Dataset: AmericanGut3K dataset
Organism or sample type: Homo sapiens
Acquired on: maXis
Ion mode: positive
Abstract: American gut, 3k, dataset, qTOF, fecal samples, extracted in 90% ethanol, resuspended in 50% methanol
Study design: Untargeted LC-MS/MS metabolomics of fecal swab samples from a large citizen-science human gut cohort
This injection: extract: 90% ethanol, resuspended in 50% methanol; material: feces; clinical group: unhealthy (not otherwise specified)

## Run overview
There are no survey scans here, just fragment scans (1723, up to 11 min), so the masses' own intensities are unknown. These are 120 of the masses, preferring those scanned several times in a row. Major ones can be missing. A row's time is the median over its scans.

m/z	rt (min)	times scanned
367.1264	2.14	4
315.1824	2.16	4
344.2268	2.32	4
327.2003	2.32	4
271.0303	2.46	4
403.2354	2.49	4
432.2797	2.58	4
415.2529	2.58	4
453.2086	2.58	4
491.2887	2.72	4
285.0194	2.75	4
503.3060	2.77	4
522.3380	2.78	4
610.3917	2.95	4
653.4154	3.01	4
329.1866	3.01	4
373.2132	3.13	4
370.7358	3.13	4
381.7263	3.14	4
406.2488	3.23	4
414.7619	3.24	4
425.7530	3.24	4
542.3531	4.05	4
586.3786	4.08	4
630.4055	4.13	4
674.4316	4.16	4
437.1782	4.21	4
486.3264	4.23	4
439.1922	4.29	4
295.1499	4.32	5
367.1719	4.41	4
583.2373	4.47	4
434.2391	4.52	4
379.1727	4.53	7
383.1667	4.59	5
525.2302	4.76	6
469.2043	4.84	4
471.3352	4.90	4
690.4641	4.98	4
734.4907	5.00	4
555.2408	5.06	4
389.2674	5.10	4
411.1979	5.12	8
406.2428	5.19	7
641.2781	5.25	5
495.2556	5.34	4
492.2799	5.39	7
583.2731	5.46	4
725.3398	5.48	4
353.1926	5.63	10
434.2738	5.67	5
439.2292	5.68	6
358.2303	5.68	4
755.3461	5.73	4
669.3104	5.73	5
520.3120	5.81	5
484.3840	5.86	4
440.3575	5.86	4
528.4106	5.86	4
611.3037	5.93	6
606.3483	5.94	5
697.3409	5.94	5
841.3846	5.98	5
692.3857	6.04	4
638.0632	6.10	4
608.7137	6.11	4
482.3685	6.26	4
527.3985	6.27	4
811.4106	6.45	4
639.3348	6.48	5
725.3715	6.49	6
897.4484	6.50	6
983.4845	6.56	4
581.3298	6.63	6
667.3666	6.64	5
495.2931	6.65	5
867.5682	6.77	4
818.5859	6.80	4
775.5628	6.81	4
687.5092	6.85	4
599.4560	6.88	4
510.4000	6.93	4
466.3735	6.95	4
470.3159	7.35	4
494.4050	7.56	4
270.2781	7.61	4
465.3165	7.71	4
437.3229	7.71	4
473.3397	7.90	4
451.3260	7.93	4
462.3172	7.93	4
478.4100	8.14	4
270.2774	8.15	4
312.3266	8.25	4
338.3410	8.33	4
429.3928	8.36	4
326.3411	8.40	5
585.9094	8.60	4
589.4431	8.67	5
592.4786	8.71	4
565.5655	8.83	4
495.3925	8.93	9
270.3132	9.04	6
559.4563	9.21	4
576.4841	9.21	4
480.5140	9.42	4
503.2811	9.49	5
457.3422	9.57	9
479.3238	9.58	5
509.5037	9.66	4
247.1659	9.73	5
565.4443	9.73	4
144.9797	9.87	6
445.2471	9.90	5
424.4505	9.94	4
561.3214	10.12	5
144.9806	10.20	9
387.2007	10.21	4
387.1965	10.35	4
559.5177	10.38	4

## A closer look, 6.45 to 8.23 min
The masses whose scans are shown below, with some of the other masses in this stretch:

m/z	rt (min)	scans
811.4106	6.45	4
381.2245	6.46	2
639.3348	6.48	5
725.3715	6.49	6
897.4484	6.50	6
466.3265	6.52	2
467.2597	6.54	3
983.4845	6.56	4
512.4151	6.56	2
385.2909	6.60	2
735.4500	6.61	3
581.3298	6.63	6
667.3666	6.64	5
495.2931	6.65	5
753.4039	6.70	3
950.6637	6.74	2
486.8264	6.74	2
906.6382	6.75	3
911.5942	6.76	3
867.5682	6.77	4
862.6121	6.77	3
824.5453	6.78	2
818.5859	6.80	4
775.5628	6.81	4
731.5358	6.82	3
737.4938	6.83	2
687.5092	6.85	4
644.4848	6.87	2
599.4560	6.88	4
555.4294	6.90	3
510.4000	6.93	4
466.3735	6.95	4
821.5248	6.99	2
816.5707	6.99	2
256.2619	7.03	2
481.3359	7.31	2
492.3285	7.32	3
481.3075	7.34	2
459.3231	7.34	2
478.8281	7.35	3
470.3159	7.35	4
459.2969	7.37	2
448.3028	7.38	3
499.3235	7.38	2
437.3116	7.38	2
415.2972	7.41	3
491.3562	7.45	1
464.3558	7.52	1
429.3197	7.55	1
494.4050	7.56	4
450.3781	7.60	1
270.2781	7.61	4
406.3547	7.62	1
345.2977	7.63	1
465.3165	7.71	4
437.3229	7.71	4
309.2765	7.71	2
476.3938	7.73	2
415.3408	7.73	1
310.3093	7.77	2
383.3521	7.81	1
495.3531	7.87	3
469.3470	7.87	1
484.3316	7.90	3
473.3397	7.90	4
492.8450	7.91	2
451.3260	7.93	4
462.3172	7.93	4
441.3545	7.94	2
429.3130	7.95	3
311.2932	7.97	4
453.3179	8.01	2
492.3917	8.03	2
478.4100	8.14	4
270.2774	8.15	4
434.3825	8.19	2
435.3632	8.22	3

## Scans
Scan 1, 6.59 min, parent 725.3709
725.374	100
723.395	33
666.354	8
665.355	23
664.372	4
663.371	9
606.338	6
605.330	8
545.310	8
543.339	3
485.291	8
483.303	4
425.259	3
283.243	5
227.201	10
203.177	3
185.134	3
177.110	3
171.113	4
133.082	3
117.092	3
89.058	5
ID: Tentative composition C35H58NaO14+. This scan alone may not settle the call. Confidence 0.80.
Peak formulas, by exact mass: 227.201 C14H27O2+ | 283.243 C21H31+ | 543.339 C25H51O12+ | 545.310 C29H46NaO8+ | 663.371 C34H56NaO11+ loss of CH2O3 | 665.355 C35H53O12+ | 666.354 C33H55NaO12+• | 725.374 precursor

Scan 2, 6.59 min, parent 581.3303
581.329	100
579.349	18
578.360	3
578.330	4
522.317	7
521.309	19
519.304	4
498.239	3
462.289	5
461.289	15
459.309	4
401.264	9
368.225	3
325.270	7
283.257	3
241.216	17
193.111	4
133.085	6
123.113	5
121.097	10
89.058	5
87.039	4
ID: Tentative composition C31H49O10+. This scan alone may not settle the call.

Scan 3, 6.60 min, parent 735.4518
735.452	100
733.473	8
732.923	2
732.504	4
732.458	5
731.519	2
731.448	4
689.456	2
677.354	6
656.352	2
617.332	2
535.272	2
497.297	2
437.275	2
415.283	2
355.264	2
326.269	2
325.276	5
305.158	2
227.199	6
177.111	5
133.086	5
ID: Tentative composition C35H68NaO14+. Another ion of the same compound would help confirm this.

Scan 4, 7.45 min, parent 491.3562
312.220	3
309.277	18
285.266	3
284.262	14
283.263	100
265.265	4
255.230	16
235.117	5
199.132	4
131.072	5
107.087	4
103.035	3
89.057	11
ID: [M+H]+ of C26H50O8; a weak lead is CCCCCCCCCCCCCCCC(=O)OCCOCCOCCOCCOCC(=O)O or something close to it. This scan alone may not settle the call. Confidence 0.67.
Peak formulas, by exact mass: 235.117 C10H19O6+ | 255.230 C16H31O2+ | 283.263 C18H35O2+ | 309.277 C20H37O2+

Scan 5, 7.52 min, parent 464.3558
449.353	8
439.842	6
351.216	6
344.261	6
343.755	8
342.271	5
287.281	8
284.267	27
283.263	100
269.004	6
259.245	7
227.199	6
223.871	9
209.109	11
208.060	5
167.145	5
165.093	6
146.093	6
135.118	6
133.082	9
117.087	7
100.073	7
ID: Tentative composition C24H50NO7+. This scan alone may not settle the call. Confidence 0.69.
Peak formulas, by exact mass: 283.263 C18H35O2+

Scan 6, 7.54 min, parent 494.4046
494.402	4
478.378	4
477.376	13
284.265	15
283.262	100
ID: Composition C26H56NO7+; not identified further. Some main peaks are unassigned, so the spectrum may be mixed.

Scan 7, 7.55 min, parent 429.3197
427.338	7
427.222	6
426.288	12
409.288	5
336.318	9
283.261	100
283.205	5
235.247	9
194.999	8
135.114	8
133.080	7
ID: Tentative composition C24H45O6+. This scan alone may not settle the call. Confidence 0.80.
Peak formulas, by exact mass: 283.261 C18H35O2+

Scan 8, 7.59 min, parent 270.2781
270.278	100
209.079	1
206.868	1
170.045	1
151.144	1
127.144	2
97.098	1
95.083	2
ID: Composition C17H36NO+; not identified further. This scan alone may not settle the call.

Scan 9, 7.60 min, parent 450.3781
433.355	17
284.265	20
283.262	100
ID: Composition C24H52NO6+; not identified further. Some main peaks are unassigned, so the spectrum may be mixed.

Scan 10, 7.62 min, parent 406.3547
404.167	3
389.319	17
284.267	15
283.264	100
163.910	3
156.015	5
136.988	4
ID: Tentative composition C22H48NO5+. This scan alone may not settle the call. Some main peaks are unassigned, so the spectrum may be mixed.

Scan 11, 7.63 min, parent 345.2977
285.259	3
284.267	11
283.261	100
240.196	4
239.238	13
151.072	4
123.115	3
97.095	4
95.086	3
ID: [M+H]+ of C20H40O4; a weak lead is 2-(2-hydroxyethoxy)ethyl hexadecanoate, CCCCCCCCCCCCCCCC(=O)OCCOCCO or something close to it. Confidence 0.56. Class: Fatty Acyls. This scan alone may not settle the call.
Peak formulas, by exact mass: 239.238 C16H31O+ | 283.261 C18H35O2+ loss of C2H6O2

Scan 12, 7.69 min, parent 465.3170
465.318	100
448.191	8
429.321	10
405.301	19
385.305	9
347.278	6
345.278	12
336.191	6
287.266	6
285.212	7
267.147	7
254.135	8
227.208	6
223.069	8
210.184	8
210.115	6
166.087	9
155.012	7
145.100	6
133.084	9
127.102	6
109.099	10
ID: Tentative composition C25H46NaO6+. This scan alone may not settle the call.

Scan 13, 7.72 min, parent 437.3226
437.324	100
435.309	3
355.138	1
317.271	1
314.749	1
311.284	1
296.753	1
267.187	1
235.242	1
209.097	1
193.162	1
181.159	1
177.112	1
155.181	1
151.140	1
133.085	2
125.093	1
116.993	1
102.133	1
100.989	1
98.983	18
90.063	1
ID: Tentative composition C24H46NaO5+. Another ion of the same compound would help confirm this.

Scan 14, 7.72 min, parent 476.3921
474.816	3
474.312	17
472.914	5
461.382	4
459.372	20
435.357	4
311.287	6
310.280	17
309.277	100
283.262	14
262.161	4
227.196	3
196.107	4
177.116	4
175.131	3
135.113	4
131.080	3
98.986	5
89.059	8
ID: Composition C26H54NO6+; not identified further. Some main peaks are unassigned, so the spectrum may be mixed.

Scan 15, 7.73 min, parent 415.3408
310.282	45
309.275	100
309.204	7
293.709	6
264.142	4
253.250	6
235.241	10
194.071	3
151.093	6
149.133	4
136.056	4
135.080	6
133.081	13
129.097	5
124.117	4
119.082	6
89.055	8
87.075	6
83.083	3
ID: Composition C24H47O5+; not identified further. This scan alone may not settle the call. Some main peaks are unassigned, so the spectrum may be mixed.

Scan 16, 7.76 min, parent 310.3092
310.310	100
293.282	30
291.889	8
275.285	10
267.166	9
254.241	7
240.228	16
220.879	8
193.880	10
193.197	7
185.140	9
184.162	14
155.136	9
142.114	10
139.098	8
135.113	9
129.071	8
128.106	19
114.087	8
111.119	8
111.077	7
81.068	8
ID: Tentative composition C20H40NO+.

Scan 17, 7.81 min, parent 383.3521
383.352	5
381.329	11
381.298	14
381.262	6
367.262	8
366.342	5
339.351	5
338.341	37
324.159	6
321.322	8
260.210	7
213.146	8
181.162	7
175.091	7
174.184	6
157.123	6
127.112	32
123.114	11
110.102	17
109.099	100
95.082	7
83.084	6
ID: Composition C24H47O3+; not identified further. This scan alone may not settle the call. Some main peaks are unassigned, so the spectrum may be mixed.

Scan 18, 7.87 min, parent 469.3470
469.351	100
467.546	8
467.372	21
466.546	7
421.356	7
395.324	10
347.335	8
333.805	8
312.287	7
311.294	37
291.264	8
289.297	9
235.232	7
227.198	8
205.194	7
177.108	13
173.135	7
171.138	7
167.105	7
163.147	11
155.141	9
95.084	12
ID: Small ions: 171.138 C10H19O2+, 163.147 C12H19+. Formula: undetermined. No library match.

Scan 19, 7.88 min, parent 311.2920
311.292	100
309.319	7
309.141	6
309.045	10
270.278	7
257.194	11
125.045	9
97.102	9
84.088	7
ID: Tentative composition C20H39O2+. This scan alone may not settle the call.

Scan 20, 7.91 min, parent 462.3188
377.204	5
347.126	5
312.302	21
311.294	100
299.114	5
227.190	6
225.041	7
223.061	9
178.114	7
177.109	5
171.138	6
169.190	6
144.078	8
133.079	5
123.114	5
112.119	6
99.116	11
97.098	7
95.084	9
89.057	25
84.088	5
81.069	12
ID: Tentative composition C27H44NO5+. This scan alone may not settle the call. Confidence 0.82.
Candidates for C27H40O5 [M+NH4]+, with the chance of each: Nummularogenin, CC1CCC2(OC1)OC1CC3C4CCC5CC(O)C(=O)CC5(C)C4CC(=O)C3(C)C1C2C (10%) | CC1COC2(OC3CC4C5CCC6CC(O)CCC6(C)C5CC(=O)C4(C)C3C2C)C(=O)C1 (7%) | CC1CCC2(OC1)OC1CC3C4CCC5CC(O)CCC5(C)C4C(=O)C(=O)C3(C)C1C2C (7%) | CC1CCC2(OC1)OC1CC3C4CCC5=CC(O)C(O)CC5(C)C4CC(=O)C3(C)C1C2C (3%) | not listed (73%)
Peak formulas, by exact mass: 81.069 C6H9+ | 99.116 C7H15+ | 171.138 C10H19O2+ | 223.061 C11H11O5+ | 311.294 C20H39O2+

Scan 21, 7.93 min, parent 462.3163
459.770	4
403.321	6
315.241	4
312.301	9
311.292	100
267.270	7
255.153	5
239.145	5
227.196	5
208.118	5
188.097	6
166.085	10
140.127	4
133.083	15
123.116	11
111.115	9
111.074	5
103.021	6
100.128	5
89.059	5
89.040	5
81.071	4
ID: Small ions: 123.116 C9H15+, 89.059 C4H9O2+. Formula: undetermined. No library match.

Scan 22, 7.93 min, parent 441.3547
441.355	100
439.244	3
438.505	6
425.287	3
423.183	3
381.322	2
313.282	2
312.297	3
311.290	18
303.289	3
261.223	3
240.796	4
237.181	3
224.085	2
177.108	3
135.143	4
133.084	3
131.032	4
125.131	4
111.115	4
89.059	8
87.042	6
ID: Tentative composition C26H49O5+. This scan alone may not settle the call.

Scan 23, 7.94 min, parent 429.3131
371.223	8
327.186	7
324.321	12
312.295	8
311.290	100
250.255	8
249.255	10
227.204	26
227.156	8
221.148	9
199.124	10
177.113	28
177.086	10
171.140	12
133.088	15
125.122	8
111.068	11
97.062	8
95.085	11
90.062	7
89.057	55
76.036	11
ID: Small ions: 95.085 C7H11+. Formula: undetermined. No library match.

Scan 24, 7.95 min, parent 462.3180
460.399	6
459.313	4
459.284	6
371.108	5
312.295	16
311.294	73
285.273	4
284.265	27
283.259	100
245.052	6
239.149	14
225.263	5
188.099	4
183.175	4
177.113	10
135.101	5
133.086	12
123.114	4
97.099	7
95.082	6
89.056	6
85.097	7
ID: Tentative composition C27H44NO5+. This scan alone may not settle the call. Some main peaks are unassigned, so the spectrum may be mixed.

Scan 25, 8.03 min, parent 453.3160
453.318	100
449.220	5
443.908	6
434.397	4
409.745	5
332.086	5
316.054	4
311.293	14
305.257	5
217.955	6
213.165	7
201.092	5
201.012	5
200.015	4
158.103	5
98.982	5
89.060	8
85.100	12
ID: Tentative composition C24H46NaO6+. This scan alone may not settle the call.

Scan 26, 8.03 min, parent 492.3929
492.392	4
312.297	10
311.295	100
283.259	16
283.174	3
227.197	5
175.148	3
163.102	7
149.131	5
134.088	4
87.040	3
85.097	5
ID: Tentative composition C26H54NO7+. Another ion of the same compound would help confirm this. Confidence 0.54.
Peak formulas, by exact mass: 149.131 C11H17+ | 311.295 C20H39O2+ | 492.392 precursor

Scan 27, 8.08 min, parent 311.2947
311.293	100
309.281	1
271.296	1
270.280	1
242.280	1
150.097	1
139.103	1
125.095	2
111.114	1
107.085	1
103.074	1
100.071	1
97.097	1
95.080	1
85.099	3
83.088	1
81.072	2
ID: Likely formula C20H38O2 ([M+H]+, ion C20H39O2+).

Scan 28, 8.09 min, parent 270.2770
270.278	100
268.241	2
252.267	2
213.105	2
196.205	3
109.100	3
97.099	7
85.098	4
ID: Tentative composition C17H36NO+. This scan alone may not settle the call.

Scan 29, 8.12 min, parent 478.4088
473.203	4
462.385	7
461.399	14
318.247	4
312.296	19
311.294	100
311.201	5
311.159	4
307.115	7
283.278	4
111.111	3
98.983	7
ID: Composition C26H56NO6+; not identified further. Some main peaks are unassigned, so the spectrum may be mixed.

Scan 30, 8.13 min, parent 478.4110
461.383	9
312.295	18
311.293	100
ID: Composition C26H56NO6+; not identified further. Some main peaks are unassigned, so the spectrum may be mixed.

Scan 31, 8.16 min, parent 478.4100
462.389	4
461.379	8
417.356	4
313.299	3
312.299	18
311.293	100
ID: Composition C26H56NO6+; not identified further. Some main peaks are unassigned, so the spectrum may be mixed.

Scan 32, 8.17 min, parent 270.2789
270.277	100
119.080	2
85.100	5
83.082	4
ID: Composition C17H36NO+; not identified further. This scan alone may not settle the call.

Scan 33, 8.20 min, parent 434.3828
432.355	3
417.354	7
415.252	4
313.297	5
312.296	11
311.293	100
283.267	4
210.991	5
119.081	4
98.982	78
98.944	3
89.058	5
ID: Composition C24H52NO5+; not identified further. Some main peaks are unassigned, so the spectrum may be mixed.

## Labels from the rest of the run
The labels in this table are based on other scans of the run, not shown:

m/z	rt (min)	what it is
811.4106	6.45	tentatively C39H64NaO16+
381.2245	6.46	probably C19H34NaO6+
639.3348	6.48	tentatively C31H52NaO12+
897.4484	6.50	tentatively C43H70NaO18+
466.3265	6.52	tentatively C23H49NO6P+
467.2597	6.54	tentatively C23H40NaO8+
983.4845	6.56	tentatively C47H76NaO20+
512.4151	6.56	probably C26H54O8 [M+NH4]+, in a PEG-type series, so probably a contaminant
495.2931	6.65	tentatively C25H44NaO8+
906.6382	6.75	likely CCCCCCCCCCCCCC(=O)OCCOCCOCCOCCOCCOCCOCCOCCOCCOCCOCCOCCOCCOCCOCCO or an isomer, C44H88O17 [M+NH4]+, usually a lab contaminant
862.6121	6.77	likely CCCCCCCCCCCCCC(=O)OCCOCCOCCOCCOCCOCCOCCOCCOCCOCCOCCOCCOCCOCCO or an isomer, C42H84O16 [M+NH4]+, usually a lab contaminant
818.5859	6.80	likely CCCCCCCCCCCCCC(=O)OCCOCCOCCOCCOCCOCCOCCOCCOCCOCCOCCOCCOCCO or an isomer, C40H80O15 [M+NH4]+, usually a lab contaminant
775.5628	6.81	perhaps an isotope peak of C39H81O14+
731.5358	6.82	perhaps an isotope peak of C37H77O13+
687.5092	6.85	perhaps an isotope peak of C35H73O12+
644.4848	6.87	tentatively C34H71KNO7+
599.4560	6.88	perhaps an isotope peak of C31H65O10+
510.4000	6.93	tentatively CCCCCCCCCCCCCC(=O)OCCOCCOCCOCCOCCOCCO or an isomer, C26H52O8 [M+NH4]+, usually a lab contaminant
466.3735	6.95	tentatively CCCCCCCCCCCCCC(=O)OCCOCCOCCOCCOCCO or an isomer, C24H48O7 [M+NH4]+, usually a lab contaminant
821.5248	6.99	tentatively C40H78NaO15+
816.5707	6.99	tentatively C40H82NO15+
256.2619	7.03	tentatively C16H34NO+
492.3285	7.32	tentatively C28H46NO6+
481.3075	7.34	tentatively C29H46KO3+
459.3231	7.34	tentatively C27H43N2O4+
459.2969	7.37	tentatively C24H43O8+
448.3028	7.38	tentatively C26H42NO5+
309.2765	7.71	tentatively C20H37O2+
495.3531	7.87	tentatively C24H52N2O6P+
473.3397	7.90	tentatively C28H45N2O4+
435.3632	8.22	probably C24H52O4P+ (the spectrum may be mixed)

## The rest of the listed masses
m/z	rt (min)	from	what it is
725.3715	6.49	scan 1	tentatively C35H58NaO14+
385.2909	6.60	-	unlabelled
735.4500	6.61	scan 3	tentatively C35H68NaO14+
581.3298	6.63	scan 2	tentatively C31H49O10+
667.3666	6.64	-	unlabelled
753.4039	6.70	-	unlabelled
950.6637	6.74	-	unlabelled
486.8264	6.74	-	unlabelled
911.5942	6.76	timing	probably [M+Na]+ of the molecule that gives 906.6382 (C44H88O17), usually a lab contaminant
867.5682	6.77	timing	probably [M+Na]+ of the molecule that gives 862.6121 (C42H84O16), usually a lab contaminant
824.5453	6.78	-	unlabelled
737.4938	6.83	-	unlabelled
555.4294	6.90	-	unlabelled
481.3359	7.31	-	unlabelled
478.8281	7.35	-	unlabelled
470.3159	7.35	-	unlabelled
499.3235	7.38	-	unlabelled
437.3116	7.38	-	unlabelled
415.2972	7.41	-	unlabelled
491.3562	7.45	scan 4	tentatively CCCCCCCCCCCCCCCC(=O)OCCOCCOCCOCCOCC(=O)O or an isomer, C26H50O8 [M+H]+, usually a lab contaminant
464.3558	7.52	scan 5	tentatively C24H50NO7+
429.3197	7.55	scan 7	tentatively C24H45O6+
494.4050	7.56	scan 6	probably C26H56NO7+ (the spectrum may be mixed)
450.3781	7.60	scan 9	probably C24H52NO6+ (the spectrum may be mixed)
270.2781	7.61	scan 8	probably C17H36NO+
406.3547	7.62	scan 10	tentatively C22H48NO5+ (the spectrum may be mixed)
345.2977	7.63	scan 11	tentatively 2-(2-hydroxyethoxy)ethyl hexadecanoate or an isomer, C20H40O4 [M+H]+, usually a lab contaminant
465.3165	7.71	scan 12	tentatively C25H46NaO6+
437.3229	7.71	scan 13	tentatively C24H46NaO5+
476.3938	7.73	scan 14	probably C26H54NO6+ (the spectrum may be mixed)
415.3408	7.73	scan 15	probably C24H47O5+ (the spectrum may be mixed)
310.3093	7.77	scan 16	tentatively C20H40NO+
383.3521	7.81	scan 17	probably C24H47O3+ (the spectrum may be mixed)
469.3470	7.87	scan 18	unlabelled
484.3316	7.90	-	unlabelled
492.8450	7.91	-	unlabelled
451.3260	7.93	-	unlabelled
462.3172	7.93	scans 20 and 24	tentatively C27H44NO5+
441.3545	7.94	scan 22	tentatively C26H49O5+
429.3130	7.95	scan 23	unlabelled
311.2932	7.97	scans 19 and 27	probably C20H38O2 [M+H]+
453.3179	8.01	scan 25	tentatively C24H46NaO6+
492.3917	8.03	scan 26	tentatively C26H54NO7+
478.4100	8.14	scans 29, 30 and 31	probably C26H56NO6+ (the spectrum may be mixed)
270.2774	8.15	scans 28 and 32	tentatively C17H36NO+
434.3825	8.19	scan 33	probably C24H52NO5+ (the spectrum may be mixed)

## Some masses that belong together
- At 6.75 min, 2 masses probably come from one molecule, likely CCCCCCCCCCCCCC(=O)OCCOCCOCCOCCOCCOCCOCCOCCOCCOCCOCCOCCOCCOCCOCCO or an isomer (C44H88O17), usually a lab contaminant: 906.6382 [M+NH4]+ and 911.5942 [M+Na]+.
- At 6.77 min, 2 masses probably come from one molecule, likely CCCCCCCCCCCCCC(=O)OCCOCCOCCOCCOCCOCCOCCOCCOCCOCCOCCOCCOCCOCCO or an isomer (C42H84O16), usually a lab contaminant: 862.6121 [M+NH4]+ and 867.5682 [M+Na]+.